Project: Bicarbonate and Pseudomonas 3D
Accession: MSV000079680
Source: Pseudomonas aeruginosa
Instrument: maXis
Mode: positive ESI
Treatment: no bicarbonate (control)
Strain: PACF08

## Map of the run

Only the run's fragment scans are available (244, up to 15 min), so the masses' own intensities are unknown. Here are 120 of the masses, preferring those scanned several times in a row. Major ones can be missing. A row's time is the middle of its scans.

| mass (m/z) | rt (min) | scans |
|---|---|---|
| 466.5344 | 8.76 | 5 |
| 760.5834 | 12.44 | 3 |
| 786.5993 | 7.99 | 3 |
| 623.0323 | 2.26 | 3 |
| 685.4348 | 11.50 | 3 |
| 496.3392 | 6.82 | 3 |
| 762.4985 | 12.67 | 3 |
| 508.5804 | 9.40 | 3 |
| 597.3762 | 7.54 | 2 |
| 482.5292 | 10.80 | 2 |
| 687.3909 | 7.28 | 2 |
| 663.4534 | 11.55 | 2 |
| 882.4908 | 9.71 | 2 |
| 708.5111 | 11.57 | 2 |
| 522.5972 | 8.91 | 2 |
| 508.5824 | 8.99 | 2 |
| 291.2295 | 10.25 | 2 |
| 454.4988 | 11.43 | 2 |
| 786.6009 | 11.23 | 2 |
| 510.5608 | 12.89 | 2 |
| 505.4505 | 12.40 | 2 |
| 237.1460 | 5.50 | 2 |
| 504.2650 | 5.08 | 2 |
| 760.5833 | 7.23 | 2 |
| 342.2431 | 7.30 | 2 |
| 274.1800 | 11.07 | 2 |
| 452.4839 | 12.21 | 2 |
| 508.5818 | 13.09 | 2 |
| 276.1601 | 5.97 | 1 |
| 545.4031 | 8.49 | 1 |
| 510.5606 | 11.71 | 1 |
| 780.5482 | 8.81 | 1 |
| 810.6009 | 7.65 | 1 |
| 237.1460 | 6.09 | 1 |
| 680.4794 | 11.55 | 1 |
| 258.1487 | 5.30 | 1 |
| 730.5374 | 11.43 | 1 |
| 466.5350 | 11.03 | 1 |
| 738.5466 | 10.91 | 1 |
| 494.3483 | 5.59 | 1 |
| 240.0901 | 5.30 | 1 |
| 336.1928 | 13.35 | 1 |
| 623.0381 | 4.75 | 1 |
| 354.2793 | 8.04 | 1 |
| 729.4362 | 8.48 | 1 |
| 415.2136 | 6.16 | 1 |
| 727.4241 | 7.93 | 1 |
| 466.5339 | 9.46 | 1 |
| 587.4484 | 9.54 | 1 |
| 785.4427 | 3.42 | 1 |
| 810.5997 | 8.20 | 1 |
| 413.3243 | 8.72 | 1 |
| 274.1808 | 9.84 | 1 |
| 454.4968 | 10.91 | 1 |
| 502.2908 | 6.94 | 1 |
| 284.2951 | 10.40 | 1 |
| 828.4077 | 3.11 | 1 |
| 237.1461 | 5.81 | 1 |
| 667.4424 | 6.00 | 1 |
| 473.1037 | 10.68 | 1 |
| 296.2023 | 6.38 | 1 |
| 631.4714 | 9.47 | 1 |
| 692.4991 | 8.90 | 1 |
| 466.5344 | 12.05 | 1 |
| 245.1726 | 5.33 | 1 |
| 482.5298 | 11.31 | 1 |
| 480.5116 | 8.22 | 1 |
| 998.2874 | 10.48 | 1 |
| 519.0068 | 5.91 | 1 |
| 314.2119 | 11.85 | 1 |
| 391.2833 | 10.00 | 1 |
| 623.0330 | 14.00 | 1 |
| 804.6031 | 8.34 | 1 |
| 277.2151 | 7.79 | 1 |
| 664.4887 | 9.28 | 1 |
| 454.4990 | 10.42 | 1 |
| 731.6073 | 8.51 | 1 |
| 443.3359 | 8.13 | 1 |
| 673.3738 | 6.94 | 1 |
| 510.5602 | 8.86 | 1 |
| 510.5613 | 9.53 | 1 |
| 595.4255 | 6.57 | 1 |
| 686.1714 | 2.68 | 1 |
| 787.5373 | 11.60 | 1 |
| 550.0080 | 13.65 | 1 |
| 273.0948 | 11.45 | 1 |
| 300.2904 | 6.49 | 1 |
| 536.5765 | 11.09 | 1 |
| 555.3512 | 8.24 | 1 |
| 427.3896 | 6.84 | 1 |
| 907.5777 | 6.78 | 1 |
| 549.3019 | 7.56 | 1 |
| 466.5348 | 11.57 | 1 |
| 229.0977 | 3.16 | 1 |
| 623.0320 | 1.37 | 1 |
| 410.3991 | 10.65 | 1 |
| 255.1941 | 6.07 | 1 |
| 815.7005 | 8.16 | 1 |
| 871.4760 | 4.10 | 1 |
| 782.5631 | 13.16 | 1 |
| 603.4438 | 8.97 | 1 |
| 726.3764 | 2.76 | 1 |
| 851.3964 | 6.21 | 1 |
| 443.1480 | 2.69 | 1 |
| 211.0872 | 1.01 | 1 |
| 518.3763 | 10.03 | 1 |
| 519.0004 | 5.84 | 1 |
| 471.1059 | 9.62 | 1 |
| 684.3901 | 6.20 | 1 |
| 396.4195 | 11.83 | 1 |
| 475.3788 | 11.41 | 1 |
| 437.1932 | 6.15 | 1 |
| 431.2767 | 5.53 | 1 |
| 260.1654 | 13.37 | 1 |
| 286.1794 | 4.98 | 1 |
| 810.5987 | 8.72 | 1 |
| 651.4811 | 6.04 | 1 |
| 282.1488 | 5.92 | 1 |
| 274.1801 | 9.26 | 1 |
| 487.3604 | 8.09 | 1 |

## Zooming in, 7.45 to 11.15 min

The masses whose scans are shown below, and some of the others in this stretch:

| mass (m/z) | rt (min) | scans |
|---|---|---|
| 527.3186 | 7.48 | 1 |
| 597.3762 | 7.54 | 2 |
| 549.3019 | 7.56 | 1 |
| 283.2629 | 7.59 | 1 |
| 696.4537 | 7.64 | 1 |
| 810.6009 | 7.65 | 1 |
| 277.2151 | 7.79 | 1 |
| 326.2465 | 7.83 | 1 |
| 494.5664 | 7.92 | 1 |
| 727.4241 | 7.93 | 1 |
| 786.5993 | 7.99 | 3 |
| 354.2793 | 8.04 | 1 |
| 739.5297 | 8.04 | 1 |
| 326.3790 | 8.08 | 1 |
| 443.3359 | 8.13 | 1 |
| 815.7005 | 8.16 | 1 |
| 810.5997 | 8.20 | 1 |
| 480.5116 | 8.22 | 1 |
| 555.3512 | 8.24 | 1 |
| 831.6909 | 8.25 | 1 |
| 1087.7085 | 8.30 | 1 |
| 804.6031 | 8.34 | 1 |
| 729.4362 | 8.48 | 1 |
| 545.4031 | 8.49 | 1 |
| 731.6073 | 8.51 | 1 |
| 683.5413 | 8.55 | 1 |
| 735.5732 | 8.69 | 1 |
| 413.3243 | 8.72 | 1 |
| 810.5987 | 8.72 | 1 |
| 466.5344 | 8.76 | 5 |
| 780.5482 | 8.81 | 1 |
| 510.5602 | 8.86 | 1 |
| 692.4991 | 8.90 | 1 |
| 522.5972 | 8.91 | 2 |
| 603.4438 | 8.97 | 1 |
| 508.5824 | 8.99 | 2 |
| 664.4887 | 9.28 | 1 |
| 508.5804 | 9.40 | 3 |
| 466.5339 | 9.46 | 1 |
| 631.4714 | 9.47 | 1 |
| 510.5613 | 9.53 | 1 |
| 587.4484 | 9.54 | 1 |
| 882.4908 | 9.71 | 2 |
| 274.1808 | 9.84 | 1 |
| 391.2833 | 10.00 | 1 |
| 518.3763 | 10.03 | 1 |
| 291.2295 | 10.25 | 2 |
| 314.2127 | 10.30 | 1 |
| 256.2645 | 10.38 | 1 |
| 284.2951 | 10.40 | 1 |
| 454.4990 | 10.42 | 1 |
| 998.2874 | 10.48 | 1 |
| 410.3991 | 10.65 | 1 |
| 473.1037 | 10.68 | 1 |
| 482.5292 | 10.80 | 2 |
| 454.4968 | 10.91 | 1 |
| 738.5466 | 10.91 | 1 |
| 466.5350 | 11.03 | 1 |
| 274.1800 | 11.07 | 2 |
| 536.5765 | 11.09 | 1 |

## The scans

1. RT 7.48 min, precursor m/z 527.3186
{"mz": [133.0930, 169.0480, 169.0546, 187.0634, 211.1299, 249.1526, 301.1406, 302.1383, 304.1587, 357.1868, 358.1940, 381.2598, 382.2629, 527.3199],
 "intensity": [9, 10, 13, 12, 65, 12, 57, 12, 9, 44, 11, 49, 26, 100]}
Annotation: The ion is C26H48NaO9+. A better scan would help confirm this.

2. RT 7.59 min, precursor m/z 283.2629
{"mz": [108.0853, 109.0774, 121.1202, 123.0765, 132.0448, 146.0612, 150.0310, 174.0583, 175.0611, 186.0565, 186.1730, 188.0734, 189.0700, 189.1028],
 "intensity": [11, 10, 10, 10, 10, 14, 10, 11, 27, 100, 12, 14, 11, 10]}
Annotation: Ion formula probably C18H35O2+. Much of the strong signal is not assigned to this ion.

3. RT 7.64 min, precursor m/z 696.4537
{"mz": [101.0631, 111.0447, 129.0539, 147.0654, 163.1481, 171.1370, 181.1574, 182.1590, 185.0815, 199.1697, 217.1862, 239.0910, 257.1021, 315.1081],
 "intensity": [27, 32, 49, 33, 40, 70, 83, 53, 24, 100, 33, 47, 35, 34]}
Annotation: C34H66NO13+; most likely C34H62O13 as [M+NH4]+. No structure assigned. Estimated probability 0.74. Class: Fatty Acyls.
Assigned peaks: 111.0447 C6H7O2+; 129.0539 C6H9O3+; 147.0654 C6H11O4+; 163.1481 C12H19+; 171.1370 C10H19O2+; 181.1574 C12H21O+; 185.0815 C9H13O4+; 199.1697 C12H23O2+; 239.0910 C12H15O5+; 257.1021 C12H17O6+; 315.1081 C14H19O8+
Possible structures for C34H62O13 [M+NH4]+ (probability): CCCCCCCCCC(CC(=O)O)OC(=O)CC(CCCCCCC)OC1OC(C)C(O)C(O)C1(O)C1OC(C)C(O)C(O)C1O (13%); CCCCCCCCCC(CC(=O)O)OC(=O)CC(CCCCCCC)OC1OC(C)C(O)C(O)C1OC1OC(C)C(O)C(O)C1O (8%); CCCCOC(=O)CCCCCCCC=CCCCCCCC(C)OC1OC(CO)C(O)C(O)C1OC1OC(CO)C(O)C(O)C1O (6%); CCCCCCCCCC(CC(=O)O)OC(=O)CC(CCCCCCC)OC1OC(C)C(O)C(OC2OC(C)C(O)C(O)C2O)C1O (6%); CCCCCCCCCC(CC(=O)OC(CCCCCCC)CC(=O)O)OC1OC(C)C(O)C(O)C1OC1OC(C)C(O)C(O)C1O (5%); not listed (62%)

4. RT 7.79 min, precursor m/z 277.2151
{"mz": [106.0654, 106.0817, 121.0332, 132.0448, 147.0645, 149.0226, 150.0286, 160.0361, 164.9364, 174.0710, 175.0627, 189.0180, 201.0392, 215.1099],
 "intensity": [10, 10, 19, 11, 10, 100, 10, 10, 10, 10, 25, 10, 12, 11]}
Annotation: Not annotated.

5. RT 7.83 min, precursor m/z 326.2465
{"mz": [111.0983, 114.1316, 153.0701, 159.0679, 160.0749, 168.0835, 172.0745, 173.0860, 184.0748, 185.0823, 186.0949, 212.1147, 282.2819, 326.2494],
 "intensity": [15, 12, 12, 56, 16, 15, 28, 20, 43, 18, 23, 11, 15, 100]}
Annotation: Formula candidates: C22H32NO+ 0.39.

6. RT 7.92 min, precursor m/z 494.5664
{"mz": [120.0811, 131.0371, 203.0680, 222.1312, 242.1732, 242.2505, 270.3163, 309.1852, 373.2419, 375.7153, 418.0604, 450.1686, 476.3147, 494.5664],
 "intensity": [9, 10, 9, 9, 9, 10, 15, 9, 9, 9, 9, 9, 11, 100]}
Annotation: Ion formula probably C34H72N+.

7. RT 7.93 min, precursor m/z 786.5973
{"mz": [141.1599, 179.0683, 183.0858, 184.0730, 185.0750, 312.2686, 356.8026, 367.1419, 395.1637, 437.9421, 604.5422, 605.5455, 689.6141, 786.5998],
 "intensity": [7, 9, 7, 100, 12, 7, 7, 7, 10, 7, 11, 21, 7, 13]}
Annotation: Ion formula probably C44H85NO8P+. Estimated probability 0.90. Class: Glycerophospholipids.
Assigned peaks: 184.0730 C5H15NO4P+; 312.2686 C22H34N+; 786.5998 C44H85NO8P+ precursor

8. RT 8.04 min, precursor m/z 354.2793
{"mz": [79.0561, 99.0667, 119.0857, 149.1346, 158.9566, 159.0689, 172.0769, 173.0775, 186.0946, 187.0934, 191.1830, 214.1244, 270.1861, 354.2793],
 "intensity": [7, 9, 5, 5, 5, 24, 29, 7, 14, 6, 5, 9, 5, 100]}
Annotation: Ion formula probably C24H36NO+.

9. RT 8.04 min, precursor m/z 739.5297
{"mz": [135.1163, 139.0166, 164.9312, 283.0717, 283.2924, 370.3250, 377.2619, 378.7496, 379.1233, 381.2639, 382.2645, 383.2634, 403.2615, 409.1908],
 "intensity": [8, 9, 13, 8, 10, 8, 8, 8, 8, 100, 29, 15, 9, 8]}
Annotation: Low-mass fragments fit 135.1163 C10H15+.

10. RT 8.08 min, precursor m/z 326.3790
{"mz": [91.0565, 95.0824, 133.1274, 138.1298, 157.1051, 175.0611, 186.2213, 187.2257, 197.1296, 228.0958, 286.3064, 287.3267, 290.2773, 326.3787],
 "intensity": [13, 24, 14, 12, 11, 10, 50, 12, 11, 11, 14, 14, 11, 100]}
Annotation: Ion formula probably C22H48N+. Much of the strong signal is not assigned to this ion.

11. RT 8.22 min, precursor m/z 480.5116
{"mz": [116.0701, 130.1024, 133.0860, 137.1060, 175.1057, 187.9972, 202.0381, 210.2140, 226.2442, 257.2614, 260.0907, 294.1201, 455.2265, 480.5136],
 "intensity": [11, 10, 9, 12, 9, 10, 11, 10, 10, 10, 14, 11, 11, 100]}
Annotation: Ion formula probably C32H66NO+. A better scan would help confirm this.

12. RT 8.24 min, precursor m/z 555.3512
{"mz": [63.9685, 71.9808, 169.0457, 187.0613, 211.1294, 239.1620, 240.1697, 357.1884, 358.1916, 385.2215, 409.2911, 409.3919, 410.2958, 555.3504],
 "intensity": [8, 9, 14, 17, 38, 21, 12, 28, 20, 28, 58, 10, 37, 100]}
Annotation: Ion formula probably C28H52NaO9+. Estimated probability 0.54.
Assigned peaks: 169.0457 C6H10NaO4+; 211.1294 C10H20NaO3+; 409.2911 C22H42NaO5+; 555.3504 C28H52NaO9+ precursor
Possible structures for C28H52O9 [M+Na]+ (probability): CCCCCCCCCC(CC(=O)O)OC(=O)CC(CCCCCCC)OC1OC(C)C(O)C(O)C1O (13%); CCCCCCCCCCCC(CC(=O)OC(CCCCC)CC(=O)O)OC1OC(C)C(O)C(O)C1O (3%); not listed (84%)

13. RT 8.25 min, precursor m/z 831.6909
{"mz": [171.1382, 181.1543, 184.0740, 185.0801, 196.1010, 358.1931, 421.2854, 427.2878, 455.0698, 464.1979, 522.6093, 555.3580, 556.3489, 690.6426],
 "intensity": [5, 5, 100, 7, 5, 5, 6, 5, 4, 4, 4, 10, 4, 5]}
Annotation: Ion formula probably C47H96N2O7P+. A better scan would help confirm this. Estimated probability 0.63.
Assigned peaks: 171.1382 C10H19O2+

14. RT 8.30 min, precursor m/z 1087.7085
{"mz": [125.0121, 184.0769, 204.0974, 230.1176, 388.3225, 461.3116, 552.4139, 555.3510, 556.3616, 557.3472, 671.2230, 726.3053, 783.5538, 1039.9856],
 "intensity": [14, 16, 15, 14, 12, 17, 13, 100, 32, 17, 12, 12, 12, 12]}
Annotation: Ion formula probably C56H104NaO18+. This ion alone may not settle the call. Much of the strong signal is not assigned to this ion.

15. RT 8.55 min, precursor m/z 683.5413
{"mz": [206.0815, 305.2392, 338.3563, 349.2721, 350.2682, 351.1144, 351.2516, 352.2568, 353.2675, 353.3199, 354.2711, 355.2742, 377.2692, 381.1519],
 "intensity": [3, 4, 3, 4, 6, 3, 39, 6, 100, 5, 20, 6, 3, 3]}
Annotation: Ion formula probably C38H76NaO8+. A better scan would help confirm this. Estimated probability 0.80.

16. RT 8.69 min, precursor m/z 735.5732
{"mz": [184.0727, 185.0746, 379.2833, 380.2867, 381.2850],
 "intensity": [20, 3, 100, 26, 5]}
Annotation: The ion is C42H80NaO8+. Estimated probability 0.95. Class: Glycerolipids.

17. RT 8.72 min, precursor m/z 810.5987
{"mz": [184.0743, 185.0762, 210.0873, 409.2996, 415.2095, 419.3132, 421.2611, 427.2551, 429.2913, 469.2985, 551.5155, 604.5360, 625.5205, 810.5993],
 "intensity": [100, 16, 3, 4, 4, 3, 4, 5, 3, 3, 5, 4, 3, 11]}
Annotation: C46H85NO8P+; most likely C46H84NO8P as [M+H]+. No structure assigned. Estimated probability 0.95. Class: Glycerophospholipids.
Assigned peaks: 551.5155 C39H67O+; 810.5993 C46H85NO8P+ precursor

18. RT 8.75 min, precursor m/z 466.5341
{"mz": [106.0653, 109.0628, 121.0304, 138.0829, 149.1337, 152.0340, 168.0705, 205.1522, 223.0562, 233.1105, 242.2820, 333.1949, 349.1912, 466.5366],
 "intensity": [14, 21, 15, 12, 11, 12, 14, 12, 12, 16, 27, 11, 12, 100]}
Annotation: Ion formula probably C32H68N+. Much of the strong signal is not assigned to this ion.

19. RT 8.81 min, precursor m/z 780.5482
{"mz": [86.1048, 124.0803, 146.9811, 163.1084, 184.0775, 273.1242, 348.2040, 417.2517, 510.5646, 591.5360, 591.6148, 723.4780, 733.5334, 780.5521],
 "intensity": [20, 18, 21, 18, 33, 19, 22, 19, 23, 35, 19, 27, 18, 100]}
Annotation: Ion formula probably C44H79NO8P+. A better scan would help confirm this.

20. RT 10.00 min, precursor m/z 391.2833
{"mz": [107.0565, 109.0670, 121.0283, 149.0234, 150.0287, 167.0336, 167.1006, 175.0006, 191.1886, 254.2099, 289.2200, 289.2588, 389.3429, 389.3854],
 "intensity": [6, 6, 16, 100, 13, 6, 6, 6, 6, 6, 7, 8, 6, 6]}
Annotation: C24H39O4+; most likely C24H38O4 as [M+H]+. No structure assigned. Estimated probability 0.90. Class: Benzene and substituted derivatives.
Assigned peaks: 121.0283 C7H5O2+; 149.0234 C8H5O3+; 167.0336 C8H7O4+
Possible structures for C24H38O4 [M+H]+ (probability): 2-hexadecoxycarbonylbenzoic acid, CCCCCCCCCCCCCCCCOC(=O)c1ccccc1C(=O)O (6%); Dioctyl Phthalate, CCCCCCCCOC(=O)c1ccccc1C(=O)OCCCCCCCC (5%); 1-O-heptyl 2-O-nonyl benzene-1,2-dicarboxylate, CCCCCCCCCOC(=O)c1ccccc1C(=O)OCCCCCCC (4%); not listed (85%)

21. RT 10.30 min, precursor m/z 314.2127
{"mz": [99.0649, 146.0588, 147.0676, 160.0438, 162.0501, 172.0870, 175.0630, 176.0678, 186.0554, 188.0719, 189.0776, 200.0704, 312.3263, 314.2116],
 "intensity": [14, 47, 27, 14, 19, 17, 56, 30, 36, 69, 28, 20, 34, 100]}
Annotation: C20H28NO2+; most likely C20H27NO2 as [M+H]+. No structure assigned.

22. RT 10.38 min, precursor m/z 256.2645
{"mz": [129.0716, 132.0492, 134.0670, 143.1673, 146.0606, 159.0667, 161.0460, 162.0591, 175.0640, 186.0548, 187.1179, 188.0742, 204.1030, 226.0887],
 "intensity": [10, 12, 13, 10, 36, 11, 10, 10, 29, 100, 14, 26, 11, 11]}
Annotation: Unassigned.

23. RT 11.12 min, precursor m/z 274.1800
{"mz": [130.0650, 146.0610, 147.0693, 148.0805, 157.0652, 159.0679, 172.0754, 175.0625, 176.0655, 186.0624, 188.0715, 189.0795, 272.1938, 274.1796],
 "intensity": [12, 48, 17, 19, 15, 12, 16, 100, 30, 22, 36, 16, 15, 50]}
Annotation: C17H24NO2+; most likely C17H23NO2 as [M+H]+. No structure assigned. Estimated probability 0.90.
Assigned peaks: 130.0650 C9H8N+; 146.0610 C9H8NO+; 157.0652 C11H9O+; 159.0679 C10H9NO+•; 172.0754 C11H10NO+; 175.0625 C10H9NO2+•; 188.0715 C11H10NO2+; 189.0795 C11H11NO2+•; 274.1796 C17H24NO2+ precursor
Possible structures for C17H23NO2 [M+H]+ (probability): 3-hydroxy-2-octyl-1H-quinolin-4-one, CCCCCCCCc1nc2ccccc2c(O)c1O (in silico) (8%); 1-hydroxy-2-octylquinolin-4-one, CCCCCCCCc1cc(=O)c2ccccc2n1O (5%); 4-hydroxy-3-octyl-1H-quinolin-2-one, CCCCCCCCc1c(O)c2ccccc2[nH]c1=O (4%); not listed (83%)

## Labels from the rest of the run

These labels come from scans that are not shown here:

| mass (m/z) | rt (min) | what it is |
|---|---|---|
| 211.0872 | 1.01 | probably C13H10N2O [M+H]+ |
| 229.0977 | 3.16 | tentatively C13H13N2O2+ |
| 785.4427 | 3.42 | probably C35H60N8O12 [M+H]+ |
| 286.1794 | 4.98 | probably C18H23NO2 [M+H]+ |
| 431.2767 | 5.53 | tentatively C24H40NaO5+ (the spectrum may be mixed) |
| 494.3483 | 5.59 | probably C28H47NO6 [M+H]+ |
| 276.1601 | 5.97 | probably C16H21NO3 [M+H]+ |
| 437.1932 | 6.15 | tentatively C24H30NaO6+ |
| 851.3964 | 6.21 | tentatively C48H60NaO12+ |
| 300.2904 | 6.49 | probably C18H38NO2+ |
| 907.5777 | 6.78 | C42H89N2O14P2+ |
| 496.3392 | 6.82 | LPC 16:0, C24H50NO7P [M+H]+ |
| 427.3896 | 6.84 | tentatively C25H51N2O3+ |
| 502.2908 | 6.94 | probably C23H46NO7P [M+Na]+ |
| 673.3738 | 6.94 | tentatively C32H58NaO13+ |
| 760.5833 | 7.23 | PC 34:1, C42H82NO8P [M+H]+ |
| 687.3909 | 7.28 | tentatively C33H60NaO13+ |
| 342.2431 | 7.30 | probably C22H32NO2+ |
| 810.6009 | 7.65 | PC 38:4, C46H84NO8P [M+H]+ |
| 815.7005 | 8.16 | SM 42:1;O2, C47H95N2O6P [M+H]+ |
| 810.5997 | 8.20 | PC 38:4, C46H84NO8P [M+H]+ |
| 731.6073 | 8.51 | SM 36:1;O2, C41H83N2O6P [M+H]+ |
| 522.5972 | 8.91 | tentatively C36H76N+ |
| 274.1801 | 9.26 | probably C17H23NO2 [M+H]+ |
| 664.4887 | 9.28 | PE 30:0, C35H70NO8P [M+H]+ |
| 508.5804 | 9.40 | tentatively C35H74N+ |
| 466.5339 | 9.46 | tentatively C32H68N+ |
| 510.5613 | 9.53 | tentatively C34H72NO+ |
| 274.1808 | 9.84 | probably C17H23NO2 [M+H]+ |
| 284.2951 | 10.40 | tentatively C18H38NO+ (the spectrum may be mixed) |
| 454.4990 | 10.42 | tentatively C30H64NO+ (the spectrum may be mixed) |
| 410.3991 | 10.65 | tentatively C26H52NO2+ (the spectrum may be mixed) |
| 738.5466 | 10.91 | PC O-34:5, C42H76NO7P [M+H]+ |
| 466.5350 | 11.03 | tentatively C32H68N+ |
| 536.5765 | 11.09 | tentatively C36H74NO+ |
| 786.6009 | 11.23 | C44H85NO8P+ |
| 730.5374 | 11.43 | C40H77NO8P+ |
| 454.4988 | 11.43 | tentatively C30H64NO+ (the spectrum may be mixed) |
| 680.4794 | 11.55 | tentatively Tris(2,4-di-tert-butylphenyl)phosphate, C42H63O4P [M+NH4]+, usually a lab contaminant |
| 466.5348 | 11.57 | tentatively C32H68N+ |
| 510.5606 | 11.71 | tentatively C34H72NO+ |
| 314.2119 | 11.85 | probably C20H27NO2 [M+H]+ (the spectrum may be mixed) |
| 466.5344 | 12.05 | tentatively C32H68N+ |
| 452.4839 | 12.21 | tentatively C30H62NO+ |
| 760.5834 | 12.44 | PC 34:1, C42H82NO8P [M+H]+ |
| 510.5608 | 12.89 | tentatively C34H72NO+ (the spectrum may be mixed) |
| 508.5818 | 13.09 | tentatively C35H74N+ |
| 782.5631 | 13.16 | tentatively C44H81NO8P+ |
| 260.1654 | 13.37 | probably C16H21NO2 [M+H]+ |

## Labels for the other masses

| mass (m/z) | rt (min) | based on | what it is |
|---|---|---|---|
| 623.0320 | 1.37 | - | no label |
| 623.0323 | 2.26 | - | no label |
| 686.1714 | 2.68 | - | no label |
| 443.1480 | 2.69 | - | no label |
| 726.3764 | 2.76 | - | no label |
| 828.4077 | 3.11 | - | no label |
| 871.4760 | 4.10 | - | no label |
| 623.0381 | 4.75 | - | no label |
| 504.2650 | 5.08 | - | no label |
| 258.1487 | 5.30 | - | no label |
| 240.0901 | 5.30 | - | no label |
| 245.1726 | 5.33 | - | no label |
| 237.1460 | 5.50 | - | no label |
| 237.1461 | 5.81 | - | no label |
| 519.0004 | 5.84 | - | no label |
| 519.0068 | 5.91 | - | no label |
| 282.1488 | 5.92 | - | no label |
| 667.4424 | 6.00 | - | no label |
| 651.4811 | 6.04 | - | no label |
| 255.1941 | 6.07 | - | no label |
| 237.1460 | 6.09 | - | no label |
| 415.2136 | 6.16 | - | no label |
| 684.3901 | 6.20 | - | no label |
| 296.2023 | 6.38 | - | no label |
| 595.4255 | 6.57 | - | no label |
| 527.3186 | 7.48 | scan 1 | probably C26H48NaO9+ |
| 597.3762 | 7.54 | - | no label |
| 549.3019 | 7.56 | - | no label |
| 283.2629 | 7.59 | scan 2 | tentatively C18H35O2+ (the spectrum may be mixed) |
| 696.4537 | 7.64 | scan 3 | probably C34H62O13 [M+NH4]+ |
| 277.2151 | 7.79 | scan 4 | no label |
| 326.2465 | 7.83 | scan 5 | no label |
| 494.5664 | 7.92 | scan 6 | tentatively C34H72N+ |
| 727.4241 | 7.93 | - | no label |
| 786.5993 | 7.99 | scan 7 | tentatively C44H85NO8P+ |
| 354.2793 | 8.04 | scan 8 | tentatively C24H36NO+ |
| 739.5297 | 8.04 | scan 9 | no label |
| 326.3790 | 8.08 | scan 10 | tentatively C22H48N+ (the spectrum may be mixed) |
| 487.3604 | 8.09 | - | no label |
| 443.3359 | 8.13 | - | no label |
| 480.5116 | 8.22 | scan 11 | tentatively C32H66NO+ |
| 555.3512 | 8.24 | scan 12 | tentatively C28H52NaO9+ |
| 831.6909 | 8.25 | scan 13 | tentatively C47H96N2O7P+ |
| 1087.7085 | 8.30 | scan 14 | tentatively C56H104NaO18+ (the spectrum may be mixed) |
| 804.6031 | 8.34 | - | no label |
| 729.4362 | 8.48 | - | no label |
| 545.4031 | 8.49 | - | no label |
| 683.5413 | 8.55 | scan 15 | tentatively C38H76NaO8+ |
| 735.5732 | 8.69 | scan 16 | C42H80NaO8+ |
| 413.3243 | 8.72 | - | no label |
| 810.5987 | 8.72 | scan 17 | probably C46H84NO8P [M+H]+ |
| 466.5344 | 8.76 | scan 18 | tentatively C32H68N+ (the spectrum may be mixed) |
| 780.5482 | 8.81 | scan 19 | tentatively C44H79NO8P+ |
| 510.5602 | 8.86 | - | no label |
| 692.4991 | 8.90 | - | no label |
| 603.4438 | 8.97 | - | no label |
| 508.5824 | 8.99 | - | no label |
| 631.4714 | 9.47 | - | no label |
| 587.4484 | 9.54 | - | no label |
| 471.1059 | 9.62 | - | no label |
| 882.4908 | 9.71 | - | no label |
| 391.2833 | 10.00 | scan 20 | probably C24H38O4 [M+H]+ |
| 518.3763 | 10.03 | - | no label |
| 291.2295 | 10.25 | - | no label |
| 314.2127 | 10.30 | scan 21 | probably C20H27NO2 [M+H]+ |
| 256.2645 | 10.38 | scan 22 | no label |
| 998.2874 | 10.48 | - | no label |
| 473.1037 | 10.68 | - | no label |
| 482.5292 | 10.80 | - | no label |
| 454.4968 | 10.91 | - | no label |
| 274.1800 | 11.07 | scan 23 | probably C17H23NO2 [M+H]+ |
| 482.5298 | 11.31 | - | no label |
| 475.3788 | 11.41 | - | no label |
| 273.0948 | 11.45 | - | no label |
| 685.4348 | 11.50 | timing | probably [M+Na]+ of the molecule that gives 680.4794 (tentatively Tris(2,4-di-tert-butylphenyl)phosphate), usually a lab contaminant |
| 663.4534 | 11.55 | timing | probably [M+H]+ of the molecule that gives 680.4794 (tentatively Tris(2,4-di-tert-butylphenyl)phosphate), usually a lab contaminant |
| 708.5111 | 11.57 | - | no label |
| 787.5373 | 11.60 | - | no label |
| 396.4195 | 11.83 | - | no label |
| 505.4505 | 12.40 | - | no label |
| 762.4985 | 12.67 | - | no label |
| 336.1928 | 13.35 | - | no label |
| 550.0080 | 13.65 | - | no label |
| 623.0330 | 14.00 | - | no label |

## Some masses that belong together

- At 11.55 min, 3 masses probably come from one molecule, tentatively Tris(2,4-di-tert-butylphenyl)phosphate (C42H63O4P), usually a lab contaminant: 680.4794 [M+NH4]+, 663.4534 [M+H]+ and 685.4348 [M+Na]+.